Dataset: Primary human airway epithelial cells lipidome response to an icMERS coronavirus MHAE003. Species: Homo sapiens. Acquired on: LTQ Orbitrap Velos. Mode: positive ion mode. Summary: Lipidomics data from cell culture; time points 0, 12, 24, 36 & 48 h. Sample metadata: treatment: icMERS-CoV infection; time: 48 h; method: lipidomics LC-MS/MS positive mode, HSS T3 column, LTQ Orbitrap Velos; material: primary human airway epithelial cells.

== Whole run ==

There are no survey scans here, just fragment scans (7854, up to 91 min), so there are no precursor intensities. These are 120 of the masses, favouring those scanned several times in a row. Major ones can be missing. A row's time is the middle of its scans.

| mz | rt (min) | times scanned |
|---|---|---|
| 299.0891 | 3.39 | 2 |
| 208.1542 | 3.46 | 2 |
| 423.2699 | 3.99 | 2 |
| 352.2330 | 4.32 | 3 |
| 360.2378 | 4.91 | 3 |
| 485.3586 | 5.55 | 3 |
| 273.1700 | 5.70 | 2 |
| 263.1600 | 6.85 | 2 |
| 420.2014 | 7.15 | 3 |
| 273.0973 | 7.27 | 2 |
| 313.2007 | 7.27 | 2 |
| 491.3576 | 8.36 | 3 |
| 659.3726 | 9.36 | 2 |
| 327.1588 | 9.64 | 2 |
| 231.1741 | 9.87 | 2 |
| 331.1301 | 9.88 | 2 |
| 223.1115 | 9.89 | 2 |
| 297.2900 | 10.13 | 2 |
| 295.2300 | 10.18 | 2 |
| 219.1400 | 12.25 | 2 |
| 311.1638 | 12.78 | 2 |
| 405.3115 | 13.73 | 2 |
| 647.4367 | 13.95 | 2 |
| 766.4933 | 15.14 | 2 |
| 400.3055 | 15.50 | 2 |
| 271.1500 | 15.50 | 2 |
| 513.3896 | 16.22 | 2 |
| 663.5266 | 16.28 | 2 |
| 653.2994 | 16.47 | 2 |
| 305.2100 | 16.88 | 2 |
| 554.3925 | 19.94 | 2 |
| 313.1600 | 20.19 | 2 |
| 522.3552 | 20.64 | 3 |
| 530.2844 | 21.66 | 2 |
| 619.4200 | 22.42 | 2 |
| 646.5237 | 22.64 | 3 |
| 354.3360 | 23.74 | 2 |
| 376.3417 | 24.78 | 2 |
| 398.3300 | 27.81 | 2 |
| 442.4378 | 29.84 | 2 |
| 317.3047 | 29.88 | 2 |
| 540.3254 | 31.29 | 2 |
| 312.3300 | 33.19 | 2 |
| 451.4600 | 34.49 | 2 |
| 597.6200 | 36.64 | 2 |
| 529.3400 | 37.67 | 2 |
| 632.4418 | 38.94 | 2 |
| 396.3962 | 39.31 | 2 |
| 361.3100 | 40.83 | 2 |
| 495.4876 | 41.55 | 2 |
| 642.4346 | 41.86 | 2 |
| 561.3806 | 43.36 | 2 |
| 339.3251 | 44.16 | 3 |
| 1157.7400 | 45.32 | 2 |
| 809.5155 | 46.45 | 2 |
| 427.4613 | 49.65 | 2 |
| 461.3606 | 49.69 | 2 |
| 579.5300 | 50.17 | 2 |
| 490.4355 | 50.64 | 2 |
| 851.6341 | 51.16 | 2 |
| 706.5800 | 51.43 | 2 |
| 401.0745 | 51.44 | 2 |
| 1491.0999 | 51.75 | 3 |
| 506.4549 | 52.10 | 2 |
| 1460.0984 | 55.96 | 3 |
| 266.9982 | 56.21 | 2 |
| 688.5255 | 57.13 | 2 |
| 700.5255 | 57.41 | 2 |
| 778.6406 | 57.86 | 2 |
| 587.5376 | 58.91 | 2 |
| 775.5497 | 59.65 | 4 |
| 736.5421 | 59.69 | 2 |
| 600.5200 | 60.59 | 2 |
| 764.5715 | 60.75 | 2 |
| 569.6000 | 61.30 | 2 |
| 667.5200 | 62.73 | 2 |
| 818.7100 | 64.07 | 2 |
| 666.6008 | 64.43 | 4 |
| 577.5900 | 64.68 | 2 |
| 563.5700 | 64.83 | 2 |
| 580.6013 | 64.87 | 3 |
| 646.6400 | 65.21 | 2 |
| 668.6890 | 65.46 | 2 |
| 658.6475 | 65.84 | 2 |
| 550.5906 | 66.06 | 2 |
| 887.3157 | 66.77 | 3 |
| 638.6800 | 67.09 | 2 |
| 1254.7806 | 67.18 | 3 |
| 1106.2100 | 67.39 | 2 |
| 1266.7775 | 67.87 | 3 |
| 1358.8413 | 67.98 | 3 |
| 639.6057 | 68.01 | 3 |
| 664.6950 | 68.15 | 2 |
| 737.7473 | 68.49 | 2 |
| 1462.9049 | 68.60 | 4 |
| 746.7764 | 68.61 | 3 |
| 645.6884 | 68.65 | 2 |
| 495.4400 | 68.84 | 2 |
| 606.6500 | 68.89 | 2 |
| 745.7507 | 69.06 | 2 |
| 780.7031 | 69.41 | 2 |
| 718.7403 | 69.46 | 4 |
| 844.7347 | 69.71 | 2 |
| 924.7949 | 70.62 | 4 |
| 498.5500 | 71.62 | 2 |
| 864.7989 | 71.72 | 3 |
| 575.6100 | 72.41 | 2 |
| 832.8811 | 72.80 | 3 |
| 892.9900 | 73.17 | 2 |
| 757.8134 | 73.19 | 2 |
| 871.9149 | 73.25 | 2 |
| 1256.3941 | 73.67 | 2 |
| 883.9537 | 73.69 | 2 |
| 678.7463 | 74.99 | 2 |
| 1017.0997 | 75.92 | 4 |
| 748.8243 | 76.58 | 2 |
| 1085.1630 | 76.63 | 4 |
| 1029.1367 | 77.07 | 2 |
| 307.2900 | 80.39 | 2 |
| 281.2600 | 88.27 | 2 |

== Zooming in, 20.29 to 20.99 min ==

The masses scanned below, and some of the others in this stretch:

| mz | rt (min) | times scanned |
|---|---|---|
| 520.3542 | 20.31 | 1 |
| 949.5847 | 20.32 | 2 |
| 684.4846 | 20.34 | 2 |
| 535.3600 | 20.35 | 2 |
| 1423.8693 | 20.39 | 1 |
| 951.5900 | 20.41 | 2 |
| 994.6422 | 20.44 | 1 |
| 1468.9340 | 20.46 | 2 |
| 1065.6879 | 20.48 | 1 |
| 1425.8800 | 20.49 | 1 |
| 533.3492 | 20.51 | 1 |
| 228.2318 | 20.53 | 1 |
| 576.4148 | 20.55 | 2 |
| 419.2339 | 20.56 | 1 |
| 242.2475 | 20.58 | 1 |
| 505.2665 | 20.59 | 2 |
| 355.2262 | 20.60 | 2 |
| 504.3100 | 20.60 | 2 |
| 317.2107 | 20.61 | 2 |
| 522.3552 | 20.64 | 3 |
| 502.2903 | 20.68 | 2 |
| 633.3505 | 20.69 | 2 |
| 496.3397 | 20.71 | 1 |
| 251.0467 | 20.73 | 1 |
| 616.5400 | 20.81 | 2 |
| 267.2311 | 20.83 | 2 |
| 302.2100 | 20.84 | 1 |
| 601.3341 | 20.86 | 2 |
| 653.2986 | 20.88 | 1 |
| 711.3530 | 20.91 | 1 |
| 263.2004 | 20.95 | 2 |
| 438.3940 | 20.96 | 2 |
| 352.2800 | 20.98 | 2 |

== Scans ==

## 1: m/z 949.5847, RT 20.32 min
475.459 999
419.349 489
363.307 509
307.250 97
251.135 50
Best ion formula, uncertain: C56H87O8P2+. This scan alone may not settle the call.

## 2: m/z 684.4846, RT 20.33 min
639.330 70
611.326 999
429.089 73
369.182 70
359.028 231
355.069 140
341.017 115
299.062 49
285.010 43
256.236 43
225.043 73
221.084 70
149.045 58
Reads as siloxane background ion.

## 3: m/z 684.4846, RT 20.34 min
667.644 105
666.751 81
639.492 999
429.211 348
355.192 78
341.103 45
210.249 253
Reads as siloxane background ion. This scan alone may not settle the call.

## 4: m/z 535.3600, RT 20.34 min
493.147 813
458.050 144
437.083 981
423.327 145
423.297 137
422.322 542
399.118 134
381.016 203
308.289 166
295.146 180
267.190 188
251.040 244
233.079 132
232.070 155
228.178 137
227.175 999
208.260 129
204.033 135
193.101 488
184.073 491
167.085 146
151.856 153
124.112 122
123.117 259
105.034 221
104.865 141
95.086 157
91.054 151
Small ions: 124.112 C8H14N+, 123.117 C9H15+, 95.086 C7H11+, 91.054 C7H7+.

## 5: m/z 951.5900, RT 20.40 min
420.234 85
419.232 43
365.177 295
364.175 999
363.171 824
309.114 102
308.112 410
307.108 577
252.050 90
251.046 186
Best ion formula, uncertain: C56H87O8P2+. The selected precursor is its M+2 isotope peak.

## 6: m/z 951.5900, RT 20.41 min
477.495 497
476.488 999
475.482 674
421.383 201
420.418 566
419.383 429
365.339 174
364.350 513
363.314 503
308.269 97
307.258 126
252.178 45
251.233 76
Best ion formula, uncertain: C56H87O8P2+. The selected precursor is its M+2 isotope peak.

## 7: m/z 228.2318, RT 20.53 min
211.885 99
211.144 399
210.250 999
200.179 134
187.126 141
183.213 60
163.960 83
Best ion formula, uncertain: C14H30NO+. Much of the strong signal is not assigned to this ion.

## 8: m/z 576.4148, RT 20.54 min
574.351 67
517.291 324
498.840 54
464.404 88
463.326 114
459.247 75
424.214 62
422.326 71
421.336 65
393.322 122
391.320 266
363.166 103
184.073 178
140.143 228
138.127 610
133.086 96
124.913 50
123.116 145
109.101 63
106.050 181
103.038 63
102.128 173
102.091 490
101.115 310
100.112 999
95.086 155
Small ions: 140.143 C9H18N+, 138.127 C9H16N+, 123.116 C9H15+, 109.101 C8H13+, 106.050 C3H8NO3+, 103.038 C4H7O3+, 102.128 C6H16N+, 100.112 C6H14N+, 95.086 C7H11+.

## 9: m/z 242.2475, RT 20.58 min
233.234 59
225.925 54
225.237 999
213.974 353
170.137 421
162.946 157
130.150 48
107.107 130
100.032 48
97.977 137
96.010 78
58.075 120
Best ion formula, uncertain: C15H32NO+. This scan alone may not settle the call. Much of the strong signal is not assigned to this ion.

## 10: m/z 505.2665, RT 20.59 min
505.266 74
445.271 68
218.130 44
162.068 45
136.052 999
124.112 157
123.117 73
Tentative formulas, best first: C23H42N2O8P+ 0.15. Small ions: 124.112 C8H14N+, 123.117 C9H15+.

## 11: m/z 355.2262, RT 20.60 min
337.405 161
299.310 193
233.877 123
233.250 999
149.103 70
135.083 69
Ion formula C23H31O3+; adduct and structure open. This scan alone may not settle the call. Much of the strong signal is not assigned to this ion.

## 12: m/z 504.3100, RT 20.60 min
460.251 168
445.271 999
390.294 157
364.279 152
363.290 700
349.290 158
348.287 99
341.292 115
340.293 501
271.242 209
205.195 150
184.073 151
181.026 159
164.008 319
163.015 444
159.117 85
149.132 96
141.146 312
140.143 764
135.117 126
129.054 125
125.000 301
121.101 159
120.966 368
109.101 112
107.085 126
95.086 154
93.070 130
Best ion formula, uncertain: C25H47NO7P+. Possibly formed in the source.
Fragment ions: m/z 445.271 C23H42O6P+ (loss of C2H5NO) | m/z 363.290 C23H39O3+ (loss of C2H8NO4P) | m/z 271.242 C20H31+ | m/z 205.195 C15H25+ | m/z 184.073 C5H15NO4P+ | m/z 181.026 C5H10O5P+ | m/z 163.015 C5H8O4P+ | m/z 159.117 C12H15+ | m/z 149.132 C11H17+ | m/z 140.143 C9H18N+ | m/z 135.117 C10H15+ | m/z 129.054 C6H9O3+ | m/z 125.000 C2H6O4P+ | m/z 121.101 C9H13+ | m/z 109.101 C8H13+ | m/z 107.085 C8H11+ | m/z 95.086 C7H11+ | m/z 93.070 C7H9+

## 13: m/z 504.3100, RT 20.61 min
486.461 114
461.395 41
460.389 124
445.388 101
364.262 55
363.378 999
Best ion formula, uncertain: C25H47NO7P+. This scan alone may not settle the call. Much of the strong signal is not assigned to this ion.

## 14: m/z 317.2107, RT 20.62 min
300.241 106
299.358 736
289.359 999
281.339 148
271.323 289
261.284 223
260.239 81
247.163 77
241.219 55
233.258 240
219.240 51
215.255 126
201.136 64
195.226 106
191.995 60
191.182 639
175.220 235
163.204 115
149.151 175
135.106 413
Ion formula C20H29O3+; adduct and structure open. This scan alone may not settle the call. Much of the strong signal is not assigned to this ion.

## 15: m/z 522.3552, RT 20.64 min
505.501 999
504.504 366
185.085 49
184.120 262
Ion formula C26H53NO7P+; adduct and structure open. This scan alone may not settle the call. Much of the strong signal is not assigned to this ion.

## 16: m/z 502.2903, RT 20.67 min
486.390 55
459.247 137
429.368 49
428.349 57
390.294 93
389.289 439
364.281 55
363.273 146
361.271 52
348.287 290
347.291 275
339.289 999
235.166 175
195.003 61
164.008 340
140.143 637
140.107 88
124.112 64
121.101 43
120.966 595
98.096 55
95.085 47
C23H46NNaO7P+; most likely C23H46NO7P as [M+Na]+. No structure assigned. Likely class: Glycerophospholipids.
Fragment ions: m/z 459.247 C21H41NaO7P+ (loss of C2H5N) | m/z 364.281 C20H39NNaO3+ (loss of C3H7O4P) | m/z 361.271 C21H38NaO3+ (loss of C2H8NO4P) | m/z 347.291 C21H40NaO2+ (loss of C2H6NO5P) | m/z 339.289 C21H39O3+ (loss of C2H7NNaO4P) | m/z 235.166 C13H24NaO2+ | m/z 195.003 C3H9NaO6P+ | m/z 164.008 C2H8NNaO4P+ | m/z 140.143 C9H18N+ | m/z 140.107 C8H14NO+ | m/z 124.112 C8H14N+ | m/z 121.101 C9H13+ | m/z 98.096 C6H12N+ | m/z 95.085 C7H11+

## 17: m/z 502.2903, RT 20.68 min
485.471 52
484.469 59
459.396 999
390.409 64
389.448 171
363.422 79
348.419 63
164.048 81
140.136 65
Ion formula C23H46NNaO7P+; adduct and structure open. This scan alone may not settle the call. Much of the strong signal is not assigned to this ion.

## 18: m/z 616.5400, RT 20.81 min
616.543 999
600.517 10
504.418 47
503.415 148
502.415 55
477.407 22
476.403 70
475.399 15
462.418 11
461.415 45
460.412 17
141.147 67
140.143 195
Reads as inorganic or metal-containing ion. This scan alone may not settle the call.

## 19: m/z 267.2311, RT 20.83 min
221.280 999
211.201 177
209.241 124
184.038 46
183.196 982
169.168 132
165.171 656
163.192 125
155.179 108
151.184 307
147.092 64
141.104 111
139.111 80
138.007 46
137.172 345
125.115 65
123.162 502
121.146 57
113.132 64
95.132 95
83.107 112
Best ion formula, uncertain: C17H31O2+. Much of the strong signal is not assigned to this ion.

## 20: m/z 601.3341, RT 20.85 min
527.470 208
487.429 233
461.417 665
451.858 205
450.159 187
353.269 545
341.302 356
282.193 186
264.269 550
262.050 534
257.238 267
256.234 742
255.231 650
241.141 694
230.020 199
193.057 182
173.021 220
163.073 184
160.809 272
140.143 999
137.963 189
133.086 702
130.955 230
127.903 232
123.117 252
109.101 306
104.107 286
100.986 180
Small ions: 140.143 C9H18N+, 123.117 C9H15+, 109.101 C8H13+, 104.107 C5H14NO+.

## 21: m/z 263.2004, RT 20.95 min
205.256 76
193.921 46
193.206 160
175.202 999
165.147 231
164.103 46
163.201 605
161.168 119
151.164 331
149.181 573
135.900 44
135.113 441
Ion formula C17H27O2+; adduct and structure open. This scan alone may not settle the call. Much of the strong signal is not assigned to this ion.

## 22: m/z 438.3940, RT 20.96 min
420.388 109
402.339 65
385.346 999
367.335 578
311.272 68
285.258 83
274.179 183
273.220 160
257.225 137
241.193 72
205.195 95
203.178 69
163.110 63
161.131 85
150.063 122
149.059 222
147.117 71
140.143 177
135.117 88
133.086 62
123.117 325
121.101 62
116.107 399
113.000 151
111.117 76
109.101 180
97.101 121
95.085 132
Best ion formula, uncertain: C27H52NO3+.
Fragment ions: m/z 385.346 C27H45O+ (loss of 2 H2O + NH3) | m/z 367.335 C27H43+ | m/z 205.195 C15H25+ | m/z 161.131 C12H17+ | m/z 149.059 C9H9O2+ | m/z 147.117 C11H15+ | m/z 135.117 C10H15+ | m/z 123.117 C9H15+ | m/z 121.101 C9H13+ | m/z 111.117 C8H15+ | m/z 109.101 C8H13+ | m/z 97.101 C7H13+ | m/z 95.085 C7H11+

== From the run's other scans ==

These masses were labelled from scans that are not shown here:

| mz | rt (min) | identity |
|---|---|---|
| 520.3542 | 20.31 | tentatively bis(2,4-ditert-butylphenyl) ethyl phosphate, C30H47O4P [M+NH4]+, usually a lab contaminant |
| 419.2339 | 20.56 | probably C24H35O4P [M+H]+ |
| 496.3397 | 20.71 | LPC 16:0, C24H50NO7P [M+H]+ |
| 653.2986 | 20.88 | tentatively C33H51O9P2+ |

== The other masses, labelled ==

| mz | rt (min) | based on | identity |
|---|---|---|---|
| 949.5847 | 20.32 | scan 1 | tentatively C56H87O8P2+ |
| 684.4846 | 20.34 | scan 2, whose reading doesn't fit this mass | unlabelled |
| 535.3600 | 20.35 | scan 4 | unlabelled |
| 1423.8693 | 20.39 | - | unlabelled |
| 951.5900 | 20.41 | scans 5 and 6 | perhaps an isotope peak of C56H87O8P2+ |
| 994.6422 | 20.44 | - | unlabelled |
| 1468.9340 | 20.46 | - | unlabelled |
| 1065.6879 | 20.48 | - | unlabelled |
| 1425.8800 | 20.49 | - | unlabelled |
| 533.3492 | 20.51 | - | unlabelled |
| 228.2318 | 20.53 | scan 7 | tentatively C14H30NO+ (the spectrum may be mixed) |
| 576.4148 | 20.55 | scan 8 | unlabelled |
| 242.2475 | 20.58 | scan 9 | tentatively C15H32NO+ (the spectrum may be mixed) |
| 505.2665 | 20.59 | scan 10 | unlabelled |
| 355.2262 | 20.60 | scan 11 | probably C23H31O3+ (the spectrum may be mixed) |
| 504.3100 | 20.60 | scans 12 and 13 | tentatively C25H47NO7P+ |
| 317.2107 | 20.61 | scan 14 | probably C20H29O3+ (the spectrum may be mixed) |
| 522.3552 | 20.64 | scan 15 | probably C26H53NO7P+ (the spectrum may be mixed) |
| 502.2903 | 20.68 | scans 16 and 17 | probably C23H46NO7P [M+Na]+ |
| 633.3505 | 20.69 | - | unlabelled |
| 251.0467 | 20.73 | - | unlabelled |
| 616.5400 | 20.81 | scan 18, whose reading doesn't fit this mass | unlabelled |
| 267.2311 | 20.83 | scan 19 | tentatively C17H31O2+ (the spectrum may be mixed) |
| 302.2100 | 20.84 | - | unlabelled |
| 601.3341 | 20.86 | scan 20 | unlabelled |
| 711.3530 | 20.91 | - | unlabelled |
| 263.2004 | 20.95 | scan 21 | probably C17H27O2+ (the spectrum may be mixed) |
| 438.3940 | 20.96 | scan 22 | tentatively C27H52NO3+ |
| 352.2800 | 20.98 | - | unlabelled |